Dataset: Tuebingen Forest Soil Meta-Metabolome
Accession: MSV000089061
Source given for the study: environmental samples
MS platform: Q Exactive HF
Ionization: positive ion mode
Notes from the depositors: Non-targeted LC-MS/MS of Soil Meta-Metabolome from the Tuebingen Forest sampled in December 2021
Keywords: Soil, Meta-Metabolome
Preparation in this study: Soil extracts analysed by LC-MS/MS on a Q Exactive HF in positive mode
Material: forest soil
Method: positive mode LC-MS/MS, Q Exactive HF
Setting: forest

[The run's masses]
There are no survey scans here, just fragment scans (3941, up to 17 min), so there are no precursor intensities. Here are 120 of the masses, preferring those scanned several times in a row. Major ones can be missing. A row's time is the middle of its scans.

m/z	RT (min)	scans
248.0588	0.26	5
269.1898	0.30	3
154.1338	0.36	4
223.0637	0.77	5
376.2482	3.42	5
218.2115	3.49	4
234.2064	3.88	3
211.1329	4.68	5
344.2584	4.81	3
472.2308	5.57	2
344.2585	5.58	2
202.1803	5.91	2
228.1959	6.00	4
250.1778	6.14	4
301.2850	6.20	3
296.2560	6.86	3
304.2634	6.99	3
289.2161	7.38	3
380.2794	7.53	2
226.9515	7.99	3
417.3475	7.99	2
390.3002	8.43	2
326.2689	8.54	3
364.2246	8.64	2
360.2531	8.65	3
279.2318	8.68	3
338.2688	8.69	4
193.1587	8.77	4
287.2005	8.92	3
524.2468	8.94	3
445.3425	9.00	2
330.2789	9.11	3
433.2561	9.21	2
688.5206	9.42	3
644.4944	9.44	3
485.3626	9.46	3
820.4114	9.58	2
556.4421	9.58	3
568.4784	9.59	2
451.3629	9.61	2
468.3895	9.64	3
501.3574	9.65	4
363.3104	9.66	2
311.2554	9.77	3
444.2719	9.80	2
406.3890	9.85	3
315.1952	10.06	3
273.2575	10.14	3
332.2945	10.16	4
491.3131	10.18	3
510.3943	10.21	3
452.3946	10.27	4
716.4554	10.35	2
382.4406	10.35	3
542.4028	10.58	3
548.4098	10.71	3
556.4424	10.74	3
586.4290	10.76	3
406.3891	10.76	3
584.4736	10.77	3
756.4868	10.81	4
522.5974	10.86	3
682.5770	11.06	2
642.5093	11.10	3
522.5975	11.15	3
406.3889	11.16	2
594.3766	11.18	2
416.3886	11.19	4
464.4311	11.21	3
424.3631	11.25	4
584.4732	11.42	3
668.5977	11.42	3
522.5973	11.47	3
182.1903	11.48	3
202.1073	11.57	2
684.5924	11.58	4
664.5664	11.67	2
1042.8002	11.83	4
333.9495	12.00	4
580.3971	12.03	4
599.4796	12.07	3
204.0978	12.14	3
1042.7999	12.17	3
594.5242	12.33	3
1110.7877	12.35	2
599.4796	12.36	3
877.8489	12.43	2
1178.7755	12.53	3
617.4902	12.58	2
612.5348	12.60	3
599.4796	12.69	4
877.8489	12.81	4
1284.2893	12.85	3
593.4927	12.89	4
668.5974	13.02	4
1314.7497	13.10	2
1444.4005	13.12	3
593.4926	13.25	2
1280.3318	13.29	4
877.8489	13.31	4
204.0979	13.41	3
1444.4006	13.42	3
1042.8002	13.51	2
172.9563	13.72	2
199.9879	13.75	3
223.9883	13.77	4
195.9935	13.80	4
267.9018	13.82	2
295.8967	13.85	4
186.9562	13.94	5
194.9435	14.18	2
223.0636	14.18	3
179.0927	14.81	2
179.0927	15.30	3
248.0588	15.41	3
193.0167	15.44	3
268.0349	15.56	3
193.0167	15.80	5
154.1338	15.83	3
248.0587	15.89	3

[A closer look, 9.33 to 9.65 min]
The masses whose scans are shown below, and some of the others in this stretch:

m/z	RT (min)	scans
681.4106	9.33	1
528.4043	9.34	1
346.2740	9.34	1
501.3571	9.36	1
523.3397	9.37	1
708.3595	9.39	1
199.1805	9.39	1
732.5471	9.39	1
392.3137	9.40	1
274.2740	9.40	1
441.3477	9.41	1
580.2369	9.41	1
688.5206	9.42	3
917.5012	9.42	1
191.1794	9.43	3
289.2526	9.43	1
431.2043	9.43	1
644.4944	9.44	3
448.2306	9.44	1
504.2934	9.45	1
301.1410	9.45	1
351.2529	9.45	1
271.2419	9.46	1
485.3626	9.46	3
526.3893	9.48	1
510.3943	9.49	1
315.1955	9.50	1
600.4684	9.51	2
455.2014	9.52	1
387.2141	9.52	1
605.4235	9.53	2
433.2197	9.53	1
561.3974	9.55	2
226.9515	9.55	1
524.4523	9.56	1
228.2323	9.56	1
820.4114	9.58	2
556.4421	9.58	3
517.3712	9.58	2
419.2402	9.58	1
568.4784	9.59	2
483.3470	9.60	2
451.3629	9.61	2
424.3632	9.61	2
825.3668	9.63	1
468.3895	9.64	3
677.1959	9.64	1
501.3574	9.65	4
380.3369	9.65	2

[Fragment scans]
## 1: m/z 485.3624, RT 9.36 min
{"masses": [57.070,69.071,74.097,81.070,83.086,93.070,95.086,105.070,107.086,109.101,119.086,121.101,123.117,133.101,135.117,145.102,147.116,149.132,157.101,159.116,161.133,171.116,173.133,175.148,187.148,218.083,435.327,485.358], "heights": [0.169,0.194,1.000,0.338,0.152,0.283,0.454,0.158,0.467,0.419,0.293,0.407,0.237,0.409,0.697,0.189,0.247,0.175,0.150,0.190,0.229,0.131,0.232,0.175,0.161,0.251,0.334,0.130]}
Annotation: Ion formula C31H49O4+; adduct and structure open. Confidence 1.00.
Annotated peaks:
- 485.358: C31H49O4+ precursor
- 435.327: C30H43O2+
- 187.148: C14H19+
- 175.148: C13H19+
- 173.133: C13H17+
- 171.116: C13H15+
- 161.133: C12H17+
- 159.116: C12H15+
- 157.101: C12H13+
- 149.132: C11H17+
- 147.116: C11H15+
- 145.102: C11H13+
- 135.117: C10H15+
- 133.101: C10H13+
- 123.117: C9H15+
- 121.101: C9H13+
- 119.086: C9H11+
- 109.101: C8H13+
- 107.086: C8H11+
- 105.070: C8H9+
- 95.086: C7H11+
- 93.070: C7H9+
- 83.086: C6H11+
- 81.070: C6H9+
- 69.071: C5H9+
- 57.070: C4H9+

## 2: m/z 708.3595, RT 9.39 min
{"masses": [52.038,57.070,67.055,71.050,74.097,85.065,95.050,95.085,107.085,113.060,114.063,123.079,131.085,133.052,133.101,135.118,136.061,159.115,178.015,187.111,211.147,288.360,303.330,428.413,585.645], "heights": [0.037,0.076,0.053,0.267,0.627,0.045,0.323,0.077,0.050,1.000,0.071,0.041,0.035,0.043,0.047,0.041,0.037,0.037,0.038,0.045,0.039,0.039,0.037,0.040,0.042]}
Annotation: Fragments with one fitting formula: 113.060 C6H9O2+, 95.085 C7H11+, 95.050 C6H7O+.

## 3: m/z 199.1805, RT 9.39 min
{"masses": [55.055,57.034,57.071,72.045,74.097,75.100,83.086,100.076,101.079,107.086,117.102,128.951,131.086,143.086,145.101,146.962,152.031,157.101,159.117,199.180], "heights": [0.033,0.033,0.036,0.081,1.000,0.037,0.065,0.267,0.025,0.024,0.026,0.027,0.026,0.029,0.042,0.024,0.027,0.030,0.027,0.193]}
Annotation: C11H23N2O+; most likely C11H22N2O as [M+H]+. No structure assigned. Confidence 0.94. Class: Organic carbonic acids and derivatives.
Annotated peaks:
- 199.180: C11H23N2O+ precursor
- 100.076: C5H10NO+ loss of C6H13N
- 83.086: C6H11+
- 74.097: C4H12N+
- 72.045: C3H6NO+
Structure candidates for C11H22N2O [M+H]+, most likely first:
- 3-cyclohexyl-1,1-diethylurea, CCN(CC)C(=O)NC1CCCCC1 (0.20)
- other (0.80)

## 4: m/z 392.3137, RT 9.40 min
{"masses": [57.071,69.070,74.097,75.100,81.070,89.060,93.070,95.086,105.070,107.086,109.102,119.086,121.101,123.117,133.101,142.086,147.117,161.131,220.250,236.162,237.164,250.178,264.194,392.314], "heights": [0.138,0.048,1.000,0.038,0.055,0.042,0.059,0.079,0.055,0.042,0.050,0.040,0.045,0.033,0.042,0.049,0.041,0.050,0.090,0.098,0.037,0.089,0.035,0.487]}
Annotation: C22H43NNaO3+; most likely C22H43NO3 as [M+Na]+. No structure assigned. This ion alone may not settle the call. Confidence 0.84.
Annotated peaks:
- 392.314: C22H43NNaO3+ precursor
- 250.178: C13H25NNaO2+
- 236.162: C12H23NNaO2+
- 147.117: C11H15+
- 142.086: C7H12NO2+
- 133.101: C10H13+
- 121.101: C9H13+
- 109.102: C8H13+
- 107.086: C8H11+
- 105.070: C8H9+
- 95.086: C7H11+
- 93.070: C7H9+
- 81.070: C6H9+
- 74.097: C4H12N+
- 69.070: C5H9+
- 57.071: C4H9+

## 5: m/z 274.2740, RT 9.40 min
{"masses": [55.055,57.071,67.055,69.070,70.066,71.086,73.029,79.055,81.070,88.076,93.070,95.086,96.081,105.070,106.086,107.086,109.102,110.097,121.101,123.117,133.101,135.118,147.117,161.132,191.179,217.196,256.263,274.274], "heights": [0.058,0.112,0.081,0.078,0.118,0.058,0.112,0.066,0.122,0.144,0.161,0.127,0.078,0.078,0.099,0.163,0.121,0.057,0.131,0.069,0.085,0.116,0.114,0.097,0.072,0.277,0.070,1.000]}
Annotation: Ion formula C16H36NO2+; adduct and structure open. Confidence 1.00.
Annotated peaks:
- 274.274: C16H36NO2+ precursor
- 256.263: C16H34NO+ loss of H2O
- 135.118: C10H15+
- 123.117: C9H15+
- 121.101: C9H13+
- 109.102: C8H13+
- 107.086: C8H11+
- 95.086: C7H11+
- 93.070: C7H9+
- 81.070: C6H9+
- 79.055: C6H7+
- 73.029: C3H5O2+
- 71.086: C5H11+
- 69.070: C5H9+
- 67.055: C5H7+
- 57.071: C4H9+
- 55.055: C4H7+

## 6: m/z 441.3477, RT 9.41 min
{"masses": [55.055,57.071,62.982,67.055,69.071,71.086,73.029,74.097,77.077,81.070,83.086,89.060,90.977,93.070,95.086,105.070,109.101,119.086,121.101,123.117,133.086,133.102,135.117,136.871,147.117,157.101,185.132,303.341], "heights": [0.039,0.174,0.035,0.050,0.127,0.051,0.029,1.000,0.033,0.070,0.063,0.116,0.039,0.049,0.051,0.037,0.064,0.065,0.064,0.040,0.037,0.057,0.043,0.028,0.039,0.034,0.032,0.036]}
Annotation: Fragments with one fitting formula: 133.102 C10H13+, 121.101 C9H13+, 119.086 C9H11+, 109.101 C8H13+, 95.086 C7H11+, 89.060 C4H9O2+, 83.086 C6H11+, 81.070 C6H9+, 71.086 C5H11+.

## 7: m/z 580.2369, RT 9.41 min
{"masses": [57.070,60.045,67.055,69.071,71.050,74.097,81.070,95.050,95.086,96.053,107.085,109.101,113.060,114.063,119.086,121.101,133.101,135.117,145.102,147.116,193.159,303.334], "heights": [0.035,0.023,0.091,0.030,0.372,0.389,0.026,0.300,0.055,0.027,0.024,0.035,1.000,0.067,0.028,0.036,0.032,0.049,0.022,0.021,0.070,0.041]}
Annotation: Fragments with one fitting formula: 113.060 C6H9O2+, 95.086 C7H11+, 95.050 C6H7O+.

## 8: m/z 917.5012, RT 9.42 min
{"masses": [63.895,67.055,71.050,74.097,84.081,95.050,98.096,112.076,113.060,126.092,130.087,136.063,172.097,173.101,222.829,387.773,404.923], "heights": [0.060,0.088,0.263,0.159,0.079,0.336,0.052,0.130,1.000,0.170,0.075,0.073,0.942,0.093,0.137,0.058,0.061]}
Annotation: Fragments with one fitting formula: 172.097 C8H14NO3+, 130.087 C6H12NO2+, 126.092 C7H12NO+, 113.060 C6H9O2+, 112.076 C6H10NO+, 98.096 C6H12N+, 95.050 C6H7O+, 84.081 C5H10N+, 71.050 C4H7O+.

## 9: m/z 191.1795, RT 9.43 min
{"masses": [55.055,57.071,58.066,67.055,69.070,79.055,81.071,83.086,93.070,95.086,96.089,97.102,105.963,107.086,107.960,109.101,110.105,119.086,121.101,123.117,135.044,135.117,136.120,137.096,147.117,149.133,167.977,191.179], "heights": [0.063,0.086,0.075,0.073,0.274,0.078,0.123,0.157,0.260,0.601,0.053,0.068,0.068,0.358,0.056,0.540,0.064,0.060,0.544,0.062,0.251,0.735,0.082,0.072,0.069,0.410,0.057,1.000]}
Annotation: Ion formula C14H23+; adduct and structure open. May be an in-source fragment. Confidence 1.00.
Annotated peaks:
- 191.179: C14H23+ precursor
- 149.133: C11H17+ loss of C3H6
- 147.117: C11H15+ loss of C3H8
- 135.117: C10H15+ loss of C4H8
- 123.117: C9H15+ loss of C5H8
- 121.101: C9H13+ loss of C5H10
- 119.086: C9H11+ loss of C5H12
- 109.101: C8H13+ loss of C6H10
- 107.086: C8H11+ loss of C6H12
- 97.102: C7H13+ loss of C7H10
- 95.086: C7H11+ loss of C7H12
- 93.070: C7H9+ loss of C7H14
- 83.086: C6H11+
- 81.071: C6H9+
- 79.055: C6H7+
- 69.070: C5H9+
- 67.055: C5H7+
- 57.071: C4H9+
- 55.055: C4H7+

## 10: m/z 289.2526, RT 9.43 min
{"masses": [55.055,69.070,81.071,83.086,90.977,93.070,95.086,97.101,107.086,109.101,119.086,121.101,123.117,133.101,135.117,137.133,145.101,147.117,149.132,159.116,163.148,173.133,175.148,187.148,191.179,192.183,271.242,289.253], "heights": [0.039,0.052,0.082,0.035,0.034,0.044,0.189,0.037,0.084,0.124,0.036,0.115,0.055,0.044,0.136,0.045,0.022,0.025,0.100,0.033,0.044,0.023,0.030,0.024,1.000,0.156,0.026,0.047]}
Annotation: Ion formula C20H33O+; adduct and structure open. Confidence 1.00.
Annotated peaks:
- 289.253: C20H33O+ precursor
- 191.179: C14H23+ loss of C6H10O
- 163.148: C12H19+
- 149.132: C11H17+
- 137.133: C10H17+
- 135.117: C10H15+
- 133.101: C10H13+
- 123.117: C9H15+
- 121.101: C9H13+
- 109.101: C8H13+
- 107.086: C8H11+
- 95.086: C7H11+
- 93.070: C7H9+
- 81.071: C6H9+
- 69.070: C5H9+

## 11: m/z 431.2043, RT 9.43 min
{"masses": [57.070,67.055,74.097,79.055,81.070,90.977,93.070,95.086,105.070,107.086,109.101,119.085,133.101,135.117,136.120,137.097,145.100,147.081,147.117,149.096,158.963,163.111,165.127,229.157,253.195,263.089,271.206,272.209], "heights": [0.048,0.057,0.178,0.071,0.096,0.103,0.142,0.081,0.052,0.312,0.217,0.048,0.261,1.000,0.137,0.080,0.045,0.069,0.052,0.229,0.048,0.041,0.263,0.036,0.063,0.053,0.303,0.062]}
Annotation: C22H32NaO7+; most likely C22H32O7 as [M+Na]+. No structure assigned. A better scan would help confirm this. Confidence 0.87.
Annotated peaks:
- 271.206: C19H27O+
- 263.089: C12H16NaO5+
- 253.195: C19H25+
- 165.127: C11H17O+
- 163.111: C11H15O+
- 149.096: C10H13O+
- 147.117: C11H15+
- 147.081: C10H11O+
- 145.100: C11H13+
- 137.097: C9H13O+
- 135.117: C10H15+
- 133.101: C10H13+
- 119.085: C9H11+
- 109.101: C8H13+
- 107.086: C8H11+
- 105.070: C8H9+
- 95.086: C7H11+
- 93.070: C7H9+
- 81.070: C6H9+
- 79.055: C6H7+
- 67.055: C5H7+
- 57.070: C4H9+

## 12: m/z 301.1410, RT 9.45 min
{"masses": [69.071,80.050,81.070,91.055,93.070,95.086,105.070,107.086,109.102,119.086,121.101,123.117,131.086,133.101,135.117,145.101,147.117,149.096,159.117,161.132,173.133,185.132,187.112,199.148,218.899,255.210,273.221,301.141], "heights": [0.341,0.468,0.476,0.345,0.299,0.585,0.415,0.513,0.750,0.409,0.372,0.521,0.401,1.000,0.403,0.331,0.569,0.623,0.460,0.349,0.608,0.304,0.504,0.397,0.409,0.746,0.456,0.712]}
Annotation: Ion formula probably C16H22NaO4+. Confidence 0.90.
Annotated peaks:
- 301.141: C16H22NaO4+ precursor
- 199.148: C15H19+
- 187.112: C13H15O+
- 185.132: C14H17+
- 173.133: C13H17+
- 161.132: C12H17+
- 159.117: C12H15+
- 149.096: C10H13O+
- 147.117: C11H15+
- 145.101: C11H13+
- 135.117: C10H15+
- 133.101: C10H13+
- 131.086: C10H11+
- 123.117: C9H15+
- 121.101: C9H13+
- 119.086: C9H11+
- 109.102: C8H13+
- 107.086: C8H11+
- 105.070: C8H9+
- 95.086: C7H11+
- 93.070: C7H9+
- 91.055: C7H7+
- 81.070: C6H9+
- 69.071: C5H9+
Structure candidates for C16H22O4 [M+Na]+, most likely first:
- Dibutyl phthalate, CCCCOC(=O)c1ccccc1C(=O)OCCCC (0.21)
- Diisobutyl phthalate, CC(C)COC(=O)c1ccccc1C(=O)OCC(C)C (0.08)
- Dibutyl terephthalate, CCCCOC(=O)c1ccc(C(=O)OCCCC)cc1 (0.06)
- other (0.65)

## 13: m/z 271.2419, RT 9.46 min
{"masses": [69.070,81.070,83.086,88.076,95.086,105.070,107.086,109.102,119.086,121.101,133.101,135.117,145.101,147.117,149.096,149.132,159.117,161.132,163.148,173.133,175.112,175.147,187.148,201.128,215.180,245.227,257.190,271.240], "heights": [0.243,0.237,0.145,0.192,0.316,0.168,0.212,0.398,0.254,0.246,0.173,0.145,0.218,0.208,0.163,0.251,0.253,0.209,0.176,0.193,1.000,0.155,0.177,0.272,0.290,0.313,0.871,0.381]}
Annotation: Ion formula probably C20H31+. Confidence 0.59.
Annotated peaks:
- 271.240: C20H31+ precursor
- 245.227: C18H29+ loss of C2H2
- 215.180: C16H23+ loss of C4H8
- 187.148: C14H19+ loss of C6H12
- 175.147: C13H19+ loss of C7H12
- 173.133: C13H17+ loss of C7H14
- 163.148: C12H19+
- 161.132: C12H17+
- 159.117: C12H15+
- 149.132: C11H17+
- 147.117: C11H15+
- 145.101: C11H13+
- 135.117: C10H15+
- 133.101: C10H13+
- 121.101: C9H13+
- 119.086: C9H11+
- 109.102: C8H13+
- 107.086: C8H11+
- 105.070: C8H9+
- 95.086: C7H11+
- 83.086: C6H11+
- 81.070: C6H9+
- 69.070: C5H9+

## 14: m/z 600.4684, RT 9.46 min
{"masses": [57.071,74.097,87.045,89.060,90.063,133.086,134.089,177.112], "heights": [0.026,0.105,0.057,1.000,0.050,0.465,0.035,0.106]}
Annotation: Polidocanol, CCCCCCCCCCCCOCCOCCOCCOCCOCCOCCOCCOCCOCCO or a close isomer (C30H62O10, [M+NH4]+). Confidence 0.98. Class: Organooxygen compounds.
Annotated peaks:
- 177.112: C8H17O4+
- 133.086: C6H13O3+
- 89.060: C4H9O2+
- 87.045: C4H7O2+
Structure candidates for C30H62O10 [M+NH4]+, most likely first:
- Polidocanol, CCCCCCCCCCCCOCCOCCOCCOCCOCCOCCOCCOCCOCCO (0.44)
- other (0.56)

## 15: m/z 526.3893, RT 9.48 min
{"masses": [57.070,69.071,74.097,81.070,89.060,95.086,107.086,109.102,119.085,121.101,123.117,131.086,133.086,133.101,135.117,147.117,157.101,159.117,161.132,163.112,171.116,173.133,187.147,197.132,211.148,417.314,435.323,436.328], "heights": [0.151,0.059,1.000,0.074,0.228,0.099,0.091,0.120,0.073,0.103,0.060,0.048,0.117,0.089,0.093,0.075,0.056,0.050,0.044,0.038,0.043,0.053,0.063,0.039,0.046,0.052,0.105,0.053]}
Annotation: Ion formula probably C33H52NO4+. Confidence 0.63.
Annotated peaks:
- 211.148: C16H19+
- 187.147: C14H19+
- 173.133: C13H17+
- 161.132: C12H17+
- 159.117: C12H15+
- 157.101: C12H13+
- 147.117: C11H15+
- 135.117: C10H15+
- 133.101: C10H13+
- 131.086: C10H11+
- 123.117: C9H15+
- 121.101: C9H13+
- 119.085: C9H11+
- 109.102: C8H13+
- 107.086: C8H11+
- 95.086: C7H11+
- 81.070: C6H9+
- 69.071: C5H9+
- 57.070: C4H9+

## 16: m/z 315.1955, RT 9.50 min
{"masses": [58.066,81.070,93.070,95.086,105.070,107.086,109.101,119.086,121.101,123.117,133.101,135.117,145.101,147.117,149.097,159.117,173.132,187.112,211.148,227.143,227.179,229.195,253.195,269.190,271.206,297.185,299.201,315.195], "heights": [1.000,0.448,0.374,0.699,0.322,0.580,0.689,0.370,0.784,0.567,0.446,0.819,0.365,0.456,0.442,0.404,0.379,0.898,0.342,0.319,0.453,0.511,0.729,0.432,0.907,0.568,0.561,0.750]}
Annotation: Ion formula C20H27O3+; adduct and structure open. Confidence 0.96.
Annotated peaks:
- 315.195: C20H27O3+ precursor
- 297.185: C20H25O2+ loss of H2O
- 271.206: C19H27O+ loss of CO2
- 269.190: C19H25O+ loss of CH2O2
- 253.195: C19H25+ loss of CH2O3
- 229.195: C17H25+ loss of C3H2O3
- 227.179: C17H23+ loss of C3H4O3
- 227.143: C16H19O+ loss of C4H8O2
- 211.148: C16H19+
- 187.112: C13H15O+
- 173.132: C13H17+
- 159.117: C12H15+
- 149.097: C10H13O+
- 147.117: C11H15+
- 145.101: C11H13+
- 135.117: C10H15+
- 133.101: C10H13+
- 123.117: C9H15+
- 121.101: C9H13+
- 119.086: C9H11+
- 109.101: C8H13+
- 107.086: C8H11+
- 105.070: C8H9+
- 95.086: C7H11+
- 93.070: C7H9+
- 81.070: C6H9+
Structure candidates, most likely first:
- CC(C)c1ccc2c(c1)C(=O)CC1C(C)(C(=O)O)CCCC21C as [M+H]+ (0.08)
- CC(C)c1ccc2c(c1)C(OO)CC1C(C)(C(=O)O)CCCC21C as [M+H-H2O]+ (0.08)
- 12-Oxograndiflorenic acid, C=C1CC23CCC4C(C)(C(=O)O)CCCC4(C)C2=CC(=O)C1C3 as [M+H]+ (0.05)
- other (0.79)

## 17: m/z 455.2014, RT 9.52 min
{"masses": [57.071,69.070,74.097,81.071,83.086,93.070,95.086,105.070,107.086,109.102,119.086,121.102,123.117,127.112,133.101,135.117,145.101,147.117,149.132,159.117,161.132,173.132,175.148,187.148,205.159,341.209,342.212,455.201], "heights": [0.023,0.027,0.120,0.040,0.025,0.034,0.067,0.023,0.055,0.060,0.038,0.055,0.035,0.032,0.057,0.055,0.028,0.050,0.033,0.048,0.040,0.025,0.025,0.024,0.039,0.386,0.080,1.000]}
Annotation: Fragments with one fitting formula: 159.117 C12H15+, 149.132 C11H17+, 147.117 C11H15+, 145.101 C11H13+, 135.117 C10H15+, 133.101 C10H13+, 127.112 C8H15O+, 123.117 C9H15+, 121.102 C9H13+, 119.086 C9H11+, 109.102 C8H13+, 107.086 C8H11+, 105.070 C8H9+, 95.086 C7H11+, 93.070 C7H9+, 83.086 C6H11+, 69.070 C5H9+.

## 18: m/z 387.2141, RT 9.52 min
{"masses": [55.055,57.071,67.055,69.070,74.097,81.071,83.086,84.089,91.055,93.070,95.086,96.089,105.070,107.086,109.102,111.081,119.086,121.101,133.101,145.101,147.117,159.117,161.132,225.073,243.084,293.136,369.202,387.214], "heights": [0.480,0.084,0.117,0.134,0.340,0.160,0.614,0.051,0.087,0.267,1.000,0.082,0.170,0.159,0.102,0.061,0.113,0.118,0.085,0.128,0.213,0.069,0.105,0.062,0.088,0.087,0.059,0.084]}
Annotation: Ion formula probably C21H32NaO5+. Confidence 0.86.
Annotated peaks:
- 387.214: C21H32NaO5+ precursor
- 293.136: C14H22NaO5+ loss of C7H10
- 225.073: C9H14NaO5+
- 161.132: C12H17+
- 159.117: C12H15+
- 147.117: C11H15+
- 145.101: C11H13+
- 133.101: C10H13+
- 121.101: C9H13+
- 119.086: C9H11+
- 111.081: C7H11O+
- 109.102: C8H13+
- 107.086: C8H11+
- 105.070: C8H9+
- 95.086: C7H11+
- 93.070: C7H9+
- 91.055: C7H7+
- 83.086: C6H11+
- 81.071: C6H9+
- 69.070: C5H9+
- 67.055: C5H7+
- 57.071: C4H9+
- 55.055: C4H7+

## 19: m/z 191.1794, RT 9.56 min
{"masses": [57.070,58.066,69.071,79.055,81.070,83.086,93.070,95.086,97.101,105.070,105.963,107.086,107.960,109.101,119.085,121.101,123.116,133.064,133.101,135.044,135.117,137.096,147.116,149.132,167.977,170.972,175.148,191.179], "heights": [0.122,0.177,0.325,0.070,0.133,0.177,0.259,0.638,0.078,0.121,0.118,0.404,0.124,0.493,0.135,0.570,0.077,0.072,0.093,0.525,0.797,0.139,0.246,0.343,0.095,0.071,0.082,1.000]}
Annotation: Ion formula C14H23+; adduct and structure open. Confidence 1.00.
Annotated peaks:
- 191.179: C14H23+ precursor
- 175.148: C13H19+ loss of CH4
- 149.132: C11H17+ loss of C3H6
- 147.116: C11H15+ loss of C3H8
- 135.117: C10H15+ loss of C4H8
- 133.101: C10H13+ loss of C4H10
- 123.116: C9H15+ loss of C5H8
- 121.101: C9H13+ loss of C5H10
- 119.085: C9H11+ loss of C5H12
- 109.101: C8H13+ loss of C6H10
- 107.086: C8H11+ loss of C6H12
- 105.070: C8H9+ loss of C6H14
- 97.101: C7H13+ loss of C7H10
- 95.086: C7H11+ loss of C7H12
- 93.070: C7H9+ loss of C7H14
- 83.086: C6H11+
- 81.070: C6H9+
- 79.055: C6H7+
- 69.071: C5H9+
- 57.070: C4H9+

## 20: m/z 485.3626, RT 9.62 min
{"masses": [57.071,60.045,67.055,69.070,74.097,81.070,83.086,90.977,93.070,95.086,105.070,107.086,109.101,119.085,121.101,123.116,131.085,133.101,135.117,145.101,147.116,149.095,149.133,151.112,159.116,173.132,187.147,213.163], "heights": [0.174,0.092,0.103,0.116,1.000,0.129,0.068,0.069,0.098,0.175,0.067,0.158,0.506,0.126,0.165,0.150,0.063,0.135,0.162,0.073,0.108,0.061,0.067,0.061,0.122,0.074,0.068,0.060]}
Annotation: Ion formula C31H49O4+; adduct and structure open. Confidence 1.00.
Annotated peaks:
- 173.132: C13H17+
- 159.116: C12H15+
- 151.112: C10H15O+
- 149.133: C11H17+
- 147.116: C11H15+
- 145.101: C11H13+
- 135.117: C10H15+
- 133.101: C10H13+
- 131.085: C10H11+
- 123.116: C9H15+
- 121.101: C9H13+
- 119.085: C9H11+
- 109.101: C8H13+
- 107.086: C8H11+
- 105.070: C8H9+
- 95.086: C7H11+
- 93.070: C7H9+
- 83.086: C6H11+
- 81.070: C6H9+
- 69.070: C5H9+
- 67.055: C5H7+
- 57.071: C4H9+

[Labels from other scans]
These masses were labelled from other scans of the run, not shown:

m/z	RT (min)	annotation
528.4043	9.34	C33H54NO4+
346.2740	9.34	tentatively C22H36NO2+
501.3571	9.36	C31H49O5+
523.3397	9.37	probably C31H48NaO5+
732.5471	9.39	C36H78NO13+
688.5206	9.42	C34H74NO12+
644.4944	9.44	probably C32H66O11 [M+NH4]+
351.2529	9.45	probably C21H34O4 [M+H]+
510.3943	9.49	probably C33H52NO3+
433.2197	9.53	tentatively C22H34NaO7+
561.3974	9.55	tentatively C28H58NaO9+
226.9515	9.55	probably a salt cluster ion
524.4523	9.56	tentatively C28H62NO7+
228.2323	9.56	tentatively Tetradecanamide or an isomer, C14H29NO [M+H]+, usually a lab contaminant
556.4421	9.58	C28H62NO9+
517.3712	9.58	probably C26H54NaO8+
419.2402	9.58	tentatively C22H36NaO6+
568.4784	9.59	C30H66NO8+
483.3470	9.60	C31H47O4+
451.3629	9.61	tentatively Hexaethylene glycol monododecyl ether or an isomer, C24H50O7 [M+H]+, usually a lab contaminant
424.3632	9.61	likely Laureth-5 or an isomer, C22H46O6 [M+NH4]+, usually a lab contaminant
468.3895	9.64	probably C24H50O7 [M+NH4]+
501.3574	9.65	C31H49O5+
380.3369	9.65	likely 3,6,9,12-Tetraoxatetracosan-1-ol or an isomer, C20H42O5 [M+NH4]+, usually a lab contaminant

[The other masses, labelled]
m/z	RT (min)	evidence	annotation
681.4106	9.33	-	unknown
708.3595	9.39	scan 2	unknown
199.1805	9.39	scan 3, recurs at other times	probably C11H22N2O [M+H]+ (perhaps background, or a peak's tail)
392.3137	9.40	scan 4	probably C22H43NO3 [M+Na]+
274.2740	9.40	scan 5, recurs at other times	C16H36NO2+ (perhaps background, or a peak's tail)
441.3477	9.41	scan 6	unknown
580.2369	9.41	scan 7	unknown
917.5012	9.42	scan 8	unknown
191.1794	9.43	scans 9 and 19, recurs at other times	C14H23+ (perhaps background, or a peak's tail)
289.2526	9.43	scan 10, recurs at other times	C20H33O+ (perhaps background, or a peak's tail)
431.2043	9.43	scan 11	probably C22H32O7 [M+Na]+
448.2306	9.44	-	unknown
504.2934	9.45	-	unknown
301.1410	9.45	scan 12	tentatively C16H22NaO4+
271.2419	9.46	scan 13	tentatively C20H31+
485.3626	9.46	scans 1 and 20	C31H49O4+
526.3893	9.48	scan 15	tentatively C33H52NO4+
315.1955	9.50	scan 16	C20H27O3+
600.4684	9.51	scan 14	Polidocanol or an isomer, C30H62O10 [M+NH4]+, usually a lab contaminant
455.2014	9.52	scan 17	unknown
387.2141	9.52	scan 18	tentatively C21H32NaO5+
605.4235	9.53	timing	probably [M+Na]+ of the molecule that gives 600.4684 (Polidocanol or an isomer), usually a lab contaminant
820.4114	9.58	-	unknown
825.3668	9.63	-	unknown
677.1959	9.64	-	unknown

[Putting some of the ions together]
- At 9.51 min, 2 masses probably come from one molecule, Polidocanol or an isomer (C30H62O10), usually a lab contaminant: 600.4684 [M+NH4]+ and 605.4235 [M+Na]+.